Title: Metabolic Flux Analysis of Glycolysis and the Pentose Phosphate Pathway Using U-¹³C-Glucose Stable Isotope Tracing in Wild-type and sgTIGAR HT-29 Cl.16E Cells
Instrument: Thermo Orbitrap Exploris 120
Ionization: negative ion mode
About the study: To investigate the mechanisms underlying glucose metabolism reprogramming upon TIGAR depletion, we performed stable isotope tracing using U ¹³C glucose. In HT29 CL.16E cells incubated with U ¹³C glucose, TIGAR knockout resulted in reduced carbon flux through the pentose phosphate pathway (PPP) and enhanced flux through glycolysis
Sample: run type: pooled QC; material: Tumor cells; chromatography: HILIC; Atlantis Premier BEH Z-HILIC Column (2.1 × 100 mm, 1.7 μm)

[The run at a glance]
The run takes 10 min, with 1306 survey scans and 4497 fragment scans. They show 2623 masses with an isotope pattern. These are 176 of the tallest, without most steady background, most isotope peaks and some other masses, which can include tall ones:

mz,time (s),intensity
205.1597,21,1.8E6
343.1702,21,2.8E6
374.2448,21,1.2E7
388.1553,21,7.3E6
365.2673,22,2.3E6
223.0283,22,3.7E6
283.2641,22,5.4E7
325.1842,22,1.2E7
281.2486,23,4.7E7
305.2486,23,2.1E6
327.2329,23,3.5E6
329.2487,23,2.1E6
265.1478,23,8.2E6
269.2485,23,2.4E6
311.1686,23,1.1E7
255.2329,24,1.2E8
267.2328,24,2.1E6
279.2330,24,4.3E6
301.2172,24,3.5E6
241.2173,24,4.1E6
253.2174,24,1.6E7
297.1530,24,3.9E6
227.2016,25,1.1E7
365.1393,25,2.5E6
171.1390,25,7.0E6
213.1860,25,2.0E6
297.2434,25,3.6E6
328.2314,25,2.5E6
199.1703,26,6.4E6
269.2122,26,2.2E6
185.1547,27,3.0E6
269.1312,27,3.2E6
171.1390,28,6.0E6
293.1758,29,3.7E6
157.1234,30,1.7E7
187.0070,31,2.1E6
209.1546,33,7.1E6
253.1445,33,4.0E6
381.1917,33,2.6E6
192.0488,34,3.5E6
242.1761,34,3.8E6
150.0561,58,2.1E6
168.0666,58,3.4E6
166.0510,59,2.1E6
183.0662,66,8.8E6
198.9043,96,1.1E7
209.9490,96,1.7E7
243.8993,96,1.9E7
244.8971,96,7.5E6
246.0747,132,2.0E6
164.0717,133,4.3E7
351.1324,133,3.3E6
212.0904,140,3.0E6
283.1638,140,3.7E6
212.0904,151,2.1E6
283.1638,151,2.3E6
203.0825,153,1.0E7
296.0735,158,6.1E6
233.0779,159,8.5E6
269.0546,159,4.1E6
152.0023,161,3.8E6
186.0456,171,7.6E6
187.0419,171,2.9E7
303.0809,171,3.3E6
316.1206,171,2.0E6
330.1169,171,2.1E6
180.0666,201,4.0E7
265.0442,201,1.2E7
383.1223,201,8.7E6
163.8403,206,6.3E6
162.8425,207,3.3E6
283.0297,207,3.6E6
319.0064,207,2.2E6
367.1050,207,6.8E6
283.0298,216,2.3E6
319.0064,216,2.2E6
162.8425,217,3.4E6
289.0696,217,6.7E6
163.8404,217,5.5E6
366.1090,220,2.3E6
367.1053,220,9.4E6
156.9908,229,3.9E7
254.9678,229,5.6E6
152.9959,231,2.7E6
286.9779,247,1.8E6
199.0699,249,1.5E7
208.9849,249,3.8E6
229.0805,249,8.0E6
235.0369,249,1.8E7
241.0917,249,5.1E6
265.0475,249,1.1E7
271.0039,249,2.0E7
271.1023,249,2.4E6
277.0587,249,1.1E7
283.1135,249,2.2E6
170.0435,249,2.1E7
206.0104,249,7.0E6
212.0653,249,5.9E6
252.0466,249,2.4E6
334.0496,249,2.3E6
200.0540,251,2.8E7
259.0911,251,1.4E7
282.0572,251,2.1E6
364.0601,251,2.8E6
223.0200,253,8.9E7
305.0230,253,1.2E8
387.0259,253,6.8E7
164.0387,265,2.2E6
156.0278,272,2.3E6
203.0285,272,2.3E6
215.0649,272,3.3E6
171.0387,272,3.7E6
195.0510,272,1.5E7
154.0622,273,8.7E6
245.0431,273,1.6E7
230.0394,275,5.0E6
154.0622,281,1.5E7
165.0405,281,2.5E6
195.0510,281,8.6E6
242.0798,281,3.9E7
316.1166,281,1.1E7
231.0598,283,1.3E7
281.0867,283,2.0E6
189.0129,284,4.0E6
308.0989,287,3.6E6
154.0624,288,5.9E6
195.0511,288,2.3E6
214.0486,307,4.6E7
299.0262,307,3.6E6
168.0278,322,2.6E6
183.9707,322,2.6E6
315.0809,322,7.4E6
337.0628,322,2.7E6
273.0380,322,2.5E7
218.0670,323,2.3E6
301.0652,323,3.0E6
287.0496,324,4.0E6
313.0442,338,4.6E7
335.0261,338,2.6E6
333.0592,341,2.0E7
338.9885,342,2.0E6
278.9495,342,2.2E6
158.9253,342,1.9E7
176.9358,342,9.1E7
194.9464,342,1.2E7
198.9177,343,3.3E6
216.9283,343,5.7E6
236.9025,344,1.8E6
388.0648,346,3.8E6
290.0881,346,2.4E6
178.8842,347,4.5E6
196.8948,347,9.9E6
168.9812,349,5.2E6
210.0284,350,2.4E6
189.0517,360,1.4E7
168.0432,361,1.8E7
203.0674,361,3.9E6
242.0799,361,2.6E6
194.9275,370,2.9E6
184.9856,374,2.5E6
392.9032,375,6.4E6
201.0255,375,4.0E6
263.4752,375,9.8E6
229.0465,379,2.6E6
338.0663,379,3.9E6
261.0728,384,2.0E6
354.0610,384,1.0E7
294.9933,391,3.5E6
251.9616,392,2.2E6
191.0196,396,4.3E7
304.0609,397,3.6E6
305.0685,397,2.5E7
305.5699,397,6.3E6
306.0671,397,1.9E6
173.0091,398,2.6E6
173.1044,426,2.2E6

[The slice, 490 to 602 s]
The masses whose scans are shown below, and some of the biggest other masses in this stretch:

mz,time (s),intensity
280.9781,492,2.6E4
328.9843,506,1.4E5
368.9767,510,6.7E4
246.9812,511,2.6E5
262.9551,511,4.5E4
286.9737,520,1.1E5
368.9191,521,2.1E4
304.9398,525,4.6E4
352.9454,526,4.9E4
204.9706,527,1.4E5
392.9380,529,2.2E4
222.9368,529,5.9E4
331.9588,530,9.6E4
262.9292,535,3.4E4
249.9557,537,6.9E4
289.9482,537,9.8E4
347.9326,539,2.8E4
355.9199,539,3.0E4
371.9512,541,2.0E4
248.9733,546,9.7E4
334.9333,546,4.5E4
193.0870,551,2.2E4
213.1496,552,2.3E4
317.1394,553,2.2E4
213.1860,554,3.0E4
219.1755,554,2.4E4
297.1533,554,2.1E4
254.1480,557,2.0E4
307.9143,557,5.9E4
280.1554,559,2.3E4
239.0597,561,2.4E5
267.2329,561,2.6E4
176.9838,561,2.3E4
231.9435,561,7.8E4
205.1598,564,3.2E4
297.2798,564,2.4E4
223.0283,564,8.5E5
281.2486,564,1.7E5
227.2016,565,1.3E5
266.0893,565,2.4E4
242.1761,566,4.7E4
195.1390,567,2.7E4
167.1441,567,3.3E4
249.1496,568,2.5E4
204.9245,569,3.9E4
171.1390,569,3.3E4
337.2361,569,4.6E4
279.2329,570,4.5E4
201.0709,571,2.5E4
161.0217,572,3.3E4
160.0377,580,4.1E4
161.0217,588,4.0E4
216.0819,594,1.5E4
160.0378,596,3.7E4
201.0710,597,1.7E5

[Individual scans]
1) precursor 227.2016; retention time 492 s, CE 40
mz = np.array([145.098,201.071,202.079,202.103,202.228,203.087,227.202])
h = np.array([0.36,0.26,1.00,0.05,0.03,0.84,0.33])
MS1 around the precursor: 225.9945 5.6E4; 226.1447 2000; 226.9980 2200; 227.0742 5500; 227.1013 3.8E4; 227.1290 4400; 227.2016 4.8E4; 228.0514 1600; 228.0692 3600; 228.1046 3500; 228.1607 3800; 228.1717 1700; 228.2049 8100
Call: The ion is C14H27O2-. A better scan would help confirm this. Some main peaks are unassigned, so the spectrum may be mixed. The spectrum may be mixed.

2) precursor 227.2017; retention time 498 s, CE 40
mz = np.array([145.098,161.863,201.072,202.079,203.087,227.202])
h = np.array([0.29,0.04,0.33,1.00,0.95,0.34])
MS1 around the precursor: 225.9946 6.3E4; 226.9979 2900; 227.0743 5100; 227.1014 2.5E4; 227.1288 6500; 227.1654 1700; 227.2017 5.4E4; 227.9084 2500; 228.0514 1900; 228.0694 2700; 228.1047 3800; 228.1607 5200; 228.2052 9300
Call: The ion is C14H27O2-. A better scan would help confirm this. Some main peaks are unassigned, so the spectrum may be mixed.

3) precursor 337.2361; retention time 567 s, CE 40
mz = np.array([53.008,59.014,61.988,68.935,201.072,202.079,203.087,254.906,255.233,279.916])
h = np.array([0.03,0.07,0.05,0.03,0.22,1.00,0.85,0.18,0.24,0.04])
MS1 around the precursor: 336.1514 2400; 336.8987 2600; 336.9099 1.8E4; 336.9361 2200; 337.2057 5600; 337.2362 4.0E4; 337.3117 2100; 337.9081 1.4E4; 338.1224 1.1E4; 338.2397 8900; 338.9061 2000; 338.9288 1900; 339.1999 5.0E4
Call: Ion formula probably C20H33O4-. Some main peaks are unassigned, so the spectrum may be mixed.

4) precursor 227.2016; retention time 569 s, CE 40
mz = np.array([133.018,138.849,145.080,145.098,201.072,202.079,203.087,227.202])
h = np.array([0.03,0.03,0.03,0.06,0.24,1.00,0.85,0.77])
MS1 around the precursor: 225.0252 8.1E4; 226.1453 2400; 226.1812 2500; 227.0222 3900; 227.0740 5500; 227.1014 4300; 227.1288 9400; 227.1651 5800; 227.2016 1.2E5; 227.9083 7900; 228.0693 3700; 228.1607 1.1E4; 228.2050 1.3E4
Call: The ion is C14H27O2-. Some main peaks are unassigned, so the spectrum may be mixed.

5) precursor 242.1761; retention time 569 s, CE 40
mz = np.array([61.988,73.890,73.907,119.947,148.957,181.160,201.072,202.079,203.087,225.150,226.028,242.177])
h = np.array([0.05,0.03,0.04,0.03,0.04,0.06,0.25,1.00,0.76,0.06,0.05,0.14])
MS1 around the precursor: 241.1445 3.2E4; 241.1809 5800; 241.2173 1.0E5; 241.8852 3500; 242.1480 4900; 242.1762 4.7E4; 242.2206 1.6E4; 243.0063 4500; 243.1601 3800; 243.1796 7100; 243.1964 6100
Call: Ion formula probably C13H24NO3-. This spectrum alone may not be enough to confirm it. Some main peaks are unassigned, so the spectrum may be mixed.

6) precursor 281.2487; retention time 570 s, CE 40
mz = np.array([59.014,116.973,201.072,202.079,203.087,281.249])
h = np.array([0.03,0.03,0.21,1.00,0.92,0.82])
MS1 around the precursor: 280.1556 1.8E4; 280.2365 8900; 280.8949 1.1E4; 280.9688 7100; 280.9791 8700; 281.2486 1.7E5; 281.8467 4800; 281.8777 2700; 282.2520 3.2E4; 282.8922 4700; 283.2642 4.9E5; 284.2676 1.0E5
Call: The ion is C18H33O2-. Some main peaks are unassigned, so the spectrum may be mixed.

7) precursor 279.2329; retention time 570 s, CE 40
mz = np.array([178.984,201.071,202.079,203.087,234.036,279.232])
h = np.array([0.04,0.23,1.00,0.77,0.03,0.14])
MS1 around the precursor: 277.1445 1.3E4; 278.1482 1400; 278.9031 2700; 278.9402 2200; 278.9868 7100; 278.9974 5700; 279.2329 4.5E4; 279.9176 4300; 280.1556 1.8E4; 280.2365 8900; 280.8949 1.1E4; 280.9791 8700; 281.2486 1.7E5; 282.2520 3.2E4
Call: Ion formula probably C18H31O2-. Some main peaks are unassigned, so the spectrum may be mixed.

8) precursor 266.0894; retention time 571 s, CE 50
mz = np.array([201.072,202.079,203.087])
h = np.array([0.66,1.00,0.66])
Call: Ion formula probably C10H12N5O4-. Some main peaks are unassigned, so the spectrum may be mixed.

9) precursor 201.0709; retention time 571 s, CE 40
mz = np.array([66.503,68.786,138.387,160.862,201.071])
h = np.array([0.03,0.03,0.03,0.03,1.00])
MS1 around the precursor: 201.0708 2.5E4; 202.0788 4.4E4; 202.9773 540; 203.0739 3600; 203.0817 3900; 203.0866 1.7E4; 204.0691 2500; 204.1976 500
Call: Ion formula probably C16H9-. Possibly formed in the source.

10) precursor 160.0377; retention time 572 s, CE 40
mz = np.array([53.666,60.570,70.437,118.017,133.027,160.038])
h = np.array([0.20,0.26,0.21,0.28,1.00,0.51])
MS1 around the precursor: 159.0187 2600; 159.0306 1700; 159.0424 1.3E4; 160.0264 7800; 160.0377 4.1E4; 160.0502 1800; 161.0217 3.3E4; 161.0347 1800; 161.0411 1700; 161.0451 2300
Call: Ion C5H2N7-, likely [M-H]- of C5H3N7; structure open.
Candidates for C5H3N7 [M-H]-, with the chance of each:
N#CNc1nc(N)nc(C#N)n1 (in silico), p=0.13
[4-(cyanoamino)-1,3,5-triazin-2-yl]cyanamide, N#CNc1ncnc(NC#N)n1, p=0.06
N#Cc1nnc2ncnn2c1N, p=0.04
N#Cc1nc(-n2cnnc2)n[nH]1 (in silico), p=0.03
other, p=0.74

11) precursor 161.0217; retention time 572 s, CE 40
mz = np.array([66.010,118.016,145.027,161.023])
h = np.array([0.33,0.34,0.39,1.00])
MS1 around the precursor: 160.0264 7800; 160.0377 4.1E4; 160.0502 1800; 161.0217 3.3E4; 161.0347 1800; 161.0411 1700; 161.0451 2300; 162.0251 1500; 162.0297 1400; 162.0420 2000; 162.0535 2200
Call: Ion C5HN6O-, likely [M-H]- of C5H2N6O; structure open.

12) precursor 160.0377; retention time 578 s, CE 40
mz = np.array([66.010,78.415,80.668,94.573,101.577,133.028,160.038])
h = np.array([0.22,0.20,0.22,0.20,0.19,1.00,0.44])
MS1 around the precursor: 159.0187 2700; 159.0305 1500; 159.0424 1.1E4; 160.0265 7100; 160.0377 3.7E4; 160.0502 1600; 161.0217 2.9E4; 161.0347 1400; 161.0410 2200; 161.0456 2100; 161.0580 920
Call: Ion C5H2N7-, likely [M-H]- of C5H3N7; structure open. A better scan would help confirm this.
Candidates for C5H3N7 [M-H]-, with the chance of each:
N#Cc1nnc2ncnn2c1N, p=0.22
8-diazopurin-6-amine, [N-]=[N+]=C1N=c2ncnc(N)c2=N1, p=0.06
c1nc2nnc3[nH]cnc3n2n1, p=0.04
other, p=0.68

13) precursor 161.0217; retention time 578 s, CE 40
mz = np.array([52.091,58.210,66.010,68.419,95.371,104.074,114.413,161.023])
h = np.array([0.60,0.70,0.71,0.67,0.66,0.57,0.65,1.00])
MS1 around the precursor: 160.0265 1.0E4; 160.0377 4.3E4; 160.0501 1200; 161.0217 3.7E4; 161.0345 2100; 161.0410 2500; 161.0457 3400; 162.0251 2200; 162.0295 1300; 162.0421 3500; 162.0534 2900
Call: Ion formula probably C5HN6O-. A better scan would help confirm this. Some main peaks are unassigned, so the spectrum may be mixed.

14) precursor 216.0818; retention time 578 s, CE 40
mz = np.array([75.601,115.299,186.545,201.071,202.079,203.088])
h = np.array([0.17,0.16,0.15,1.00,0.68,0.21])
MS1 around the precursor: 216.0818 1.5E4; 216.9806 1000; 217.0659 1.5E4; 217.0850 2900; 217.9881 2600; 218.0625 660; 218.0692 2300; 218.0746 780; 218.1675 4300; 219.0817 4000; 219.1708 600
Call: Ion C16H10N-, likely [M-H]- of C16H11N; structure open.

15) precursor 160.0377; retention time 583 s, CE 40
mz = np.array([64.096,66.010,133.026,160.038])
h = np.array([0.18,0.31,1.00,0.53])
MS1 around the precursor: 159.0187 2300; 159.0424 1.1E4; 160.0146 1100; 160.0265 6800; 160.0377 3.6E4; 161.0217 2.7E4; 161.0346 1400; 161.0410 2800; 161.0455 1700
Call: Ion C5H2N7-, likely [M-H]- of C5H3N7; structure open.
Candidates for C5H3N7 [M-H]-, with the chance of each:
N#Cc1nnc2ncnn2c1N, p=0.27
8-diazopurin-6-amine, [N-]=[N+]=C1N=c2ncnc(N)c2=N1, p=0.07
c1nc2nnc3[nH]cnc3n2n1, p=0.04
other, p=0.62

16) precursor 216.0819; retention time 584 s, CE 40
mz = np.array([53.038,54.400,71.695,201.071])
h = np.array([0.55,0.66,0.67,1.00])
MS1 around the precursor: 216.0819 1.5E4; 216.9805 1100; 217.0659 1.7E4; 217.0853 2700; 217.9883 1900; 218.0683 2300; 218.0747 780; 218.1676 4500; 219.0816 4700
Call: Ion formula probably C16H10N-. A better scan would help confirm this. Some main peaks are unassigned, so the spectrum may be mixed.

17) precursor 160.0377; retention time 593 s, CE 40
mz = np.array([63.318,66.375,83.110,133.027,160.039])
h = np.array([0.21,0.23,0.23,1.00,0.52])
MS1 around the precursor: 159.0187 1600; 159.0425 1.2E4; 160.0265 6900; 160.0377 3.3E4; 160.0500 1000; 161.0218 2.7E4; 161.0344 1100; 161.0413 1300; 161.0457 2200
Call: Ion C5H2N7-, likely [M-H]- of C5H3N7; structure open. A better scan would help confirm this.
Candidates for C5H3N7 [M-H]-, with the chance of each:
N#CNc1nc(N)nc(C#N)n1 (in silico), p=0.11
[4-(cyanoamino)-1,3,5-triazin-2-yl]cyanamide, N#CNc1ncnc(NC#N)n1, p=0.06
N#Cc1nnc2ncnn2c1N, p=0.04
N#Cc1nc(-n2cnnc2)n[nH]1 (in silico), p=0.03
other, p=0.76

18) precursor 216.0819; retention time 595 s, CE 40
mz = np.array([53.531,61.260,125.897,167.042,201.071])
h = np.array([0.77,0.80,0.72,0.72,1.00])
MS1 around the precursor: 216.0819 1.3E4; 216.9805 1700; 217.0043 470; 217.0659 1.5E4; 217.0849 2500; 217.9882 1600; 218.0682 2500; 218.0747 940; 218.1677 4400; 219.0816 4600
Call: Ion formula probably C16H10N-. Some main peaks are unassigned, so the spectrum may be mixed.

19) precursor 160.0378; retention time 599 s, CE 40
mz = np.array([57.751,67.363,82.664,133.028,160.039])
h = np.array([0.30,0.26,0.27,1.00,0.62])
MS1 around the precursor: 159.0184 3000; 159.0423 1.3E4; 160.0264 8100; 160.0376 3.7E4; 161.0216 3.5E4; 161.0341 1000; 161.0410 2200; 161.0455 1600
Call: Ion C5H2N7-, likely [M-H]- of C5H3N7; structure open. A better scan would help confirm this.
Candidates for C5H3N7 [M-H]-, with the chance of each:
N#CNc1nc(N)nc(C#N)n1 (in silico), p=0.11
[4-(cyanoamino)-1,3,5-triazin-2-yl]cyanamide, N#CNc1ncnc(NC#N)n1, p=0.06
N#Cc1nnc2ncnn2c1N, p=0.04
N#Cc1nc(-n2cnnc2)n[nH]1 (in silico), p=0.03
other, p=0.76

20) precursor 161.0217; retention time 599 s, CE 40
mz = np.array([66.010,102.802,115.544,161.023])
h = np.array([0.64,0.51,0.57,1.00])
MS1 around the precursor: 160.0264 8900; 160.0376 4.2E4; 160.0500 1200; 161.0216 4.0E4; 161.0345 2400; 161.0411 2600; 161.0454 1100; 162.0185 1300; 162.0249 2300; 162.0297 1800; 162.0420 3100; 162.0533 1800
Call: Ion formula probably C5HN6O-. A better scan would help confirm this.

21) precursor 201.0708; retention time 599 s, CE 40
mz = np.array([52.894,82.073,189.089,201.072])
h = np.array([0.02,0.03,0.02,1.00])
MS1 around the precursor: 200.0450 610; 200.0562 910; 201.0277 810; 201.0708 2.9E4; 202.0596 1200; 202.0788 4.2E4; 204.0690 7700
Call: Ion formula probably C16H9-. Possibly formed in the source.

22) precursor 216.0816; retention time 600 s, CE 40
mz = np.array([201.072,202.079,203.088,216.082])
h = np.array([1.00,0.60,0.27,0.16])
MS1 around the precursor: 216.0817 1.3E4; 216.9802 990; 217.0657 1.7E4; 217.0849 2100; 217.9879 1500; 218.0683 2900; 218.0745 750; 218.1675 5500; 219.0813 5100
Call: Ion C16H10N-, likely [M-H]- of C16H11N; structure open.

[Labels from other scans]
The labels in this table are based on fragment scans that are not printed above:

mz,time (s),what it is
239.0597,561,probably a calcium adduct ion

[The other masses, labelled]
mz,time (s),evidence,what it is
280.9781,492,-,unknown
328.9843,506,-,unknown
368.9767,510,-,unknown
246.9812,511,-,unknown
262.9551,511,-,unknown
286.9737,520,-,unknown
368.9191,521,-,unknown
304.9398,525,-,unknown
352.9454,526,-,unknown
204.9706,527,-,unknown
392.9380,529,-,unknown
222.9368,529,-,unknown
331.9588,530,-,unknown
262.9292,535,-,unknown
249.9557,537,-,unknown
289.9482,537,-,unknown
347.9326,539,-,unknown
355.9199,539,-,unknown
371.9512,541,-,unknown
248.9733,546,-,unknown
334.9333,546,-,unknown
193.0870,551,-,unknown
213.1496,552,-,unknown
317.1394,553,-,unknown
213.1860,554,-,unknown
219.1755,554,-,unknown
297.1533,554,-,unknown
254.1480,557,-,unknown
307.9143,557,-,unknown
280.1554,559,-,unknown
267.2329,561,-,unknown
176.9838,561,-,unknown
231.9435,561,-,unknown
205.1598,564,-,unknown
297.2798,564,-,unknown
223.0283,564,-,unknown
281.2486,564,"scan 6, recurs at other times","probably C18H33O2- (the spectrum may be mixed) (perhaps background, or a peak's tail)"
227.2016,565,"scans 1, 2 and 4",probably C14H27O2- (the spectrum may be mixed)
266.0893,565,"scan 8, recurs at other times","tentatively C10H12N5O4- (the spectrum may be mixed) (perhaps background, or a peak's tail)"
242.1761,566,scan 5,tentatively C13H24NO3- (the spectrum may be mixed)
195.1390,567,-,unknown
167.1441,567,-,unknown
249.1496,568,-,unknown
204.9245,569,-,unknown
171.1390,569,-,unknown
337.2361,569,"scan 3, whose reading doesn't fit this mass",unknown
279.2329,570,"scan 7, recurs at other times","tentatively C18H31O2- (the spectrum may be mixed) (perhaps background, or a peak's tail)"
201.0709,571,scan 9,tentatively C16H9-
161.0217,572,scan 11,probably C5H2N6O [M-H]-
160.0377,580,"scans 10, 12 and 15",probably C5H3N7 [M-H]-
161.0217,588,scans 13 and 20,tentatively C5HN6O- (the spectrum may be mixed)
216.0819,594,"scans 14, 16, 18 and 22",probably C16H11N [M-H]-
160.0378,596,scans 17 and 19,probably C5H3N7 [M-H]-
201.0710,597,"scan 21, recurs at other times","tentatively C16H9- (perhaps background, or a peak's tail)"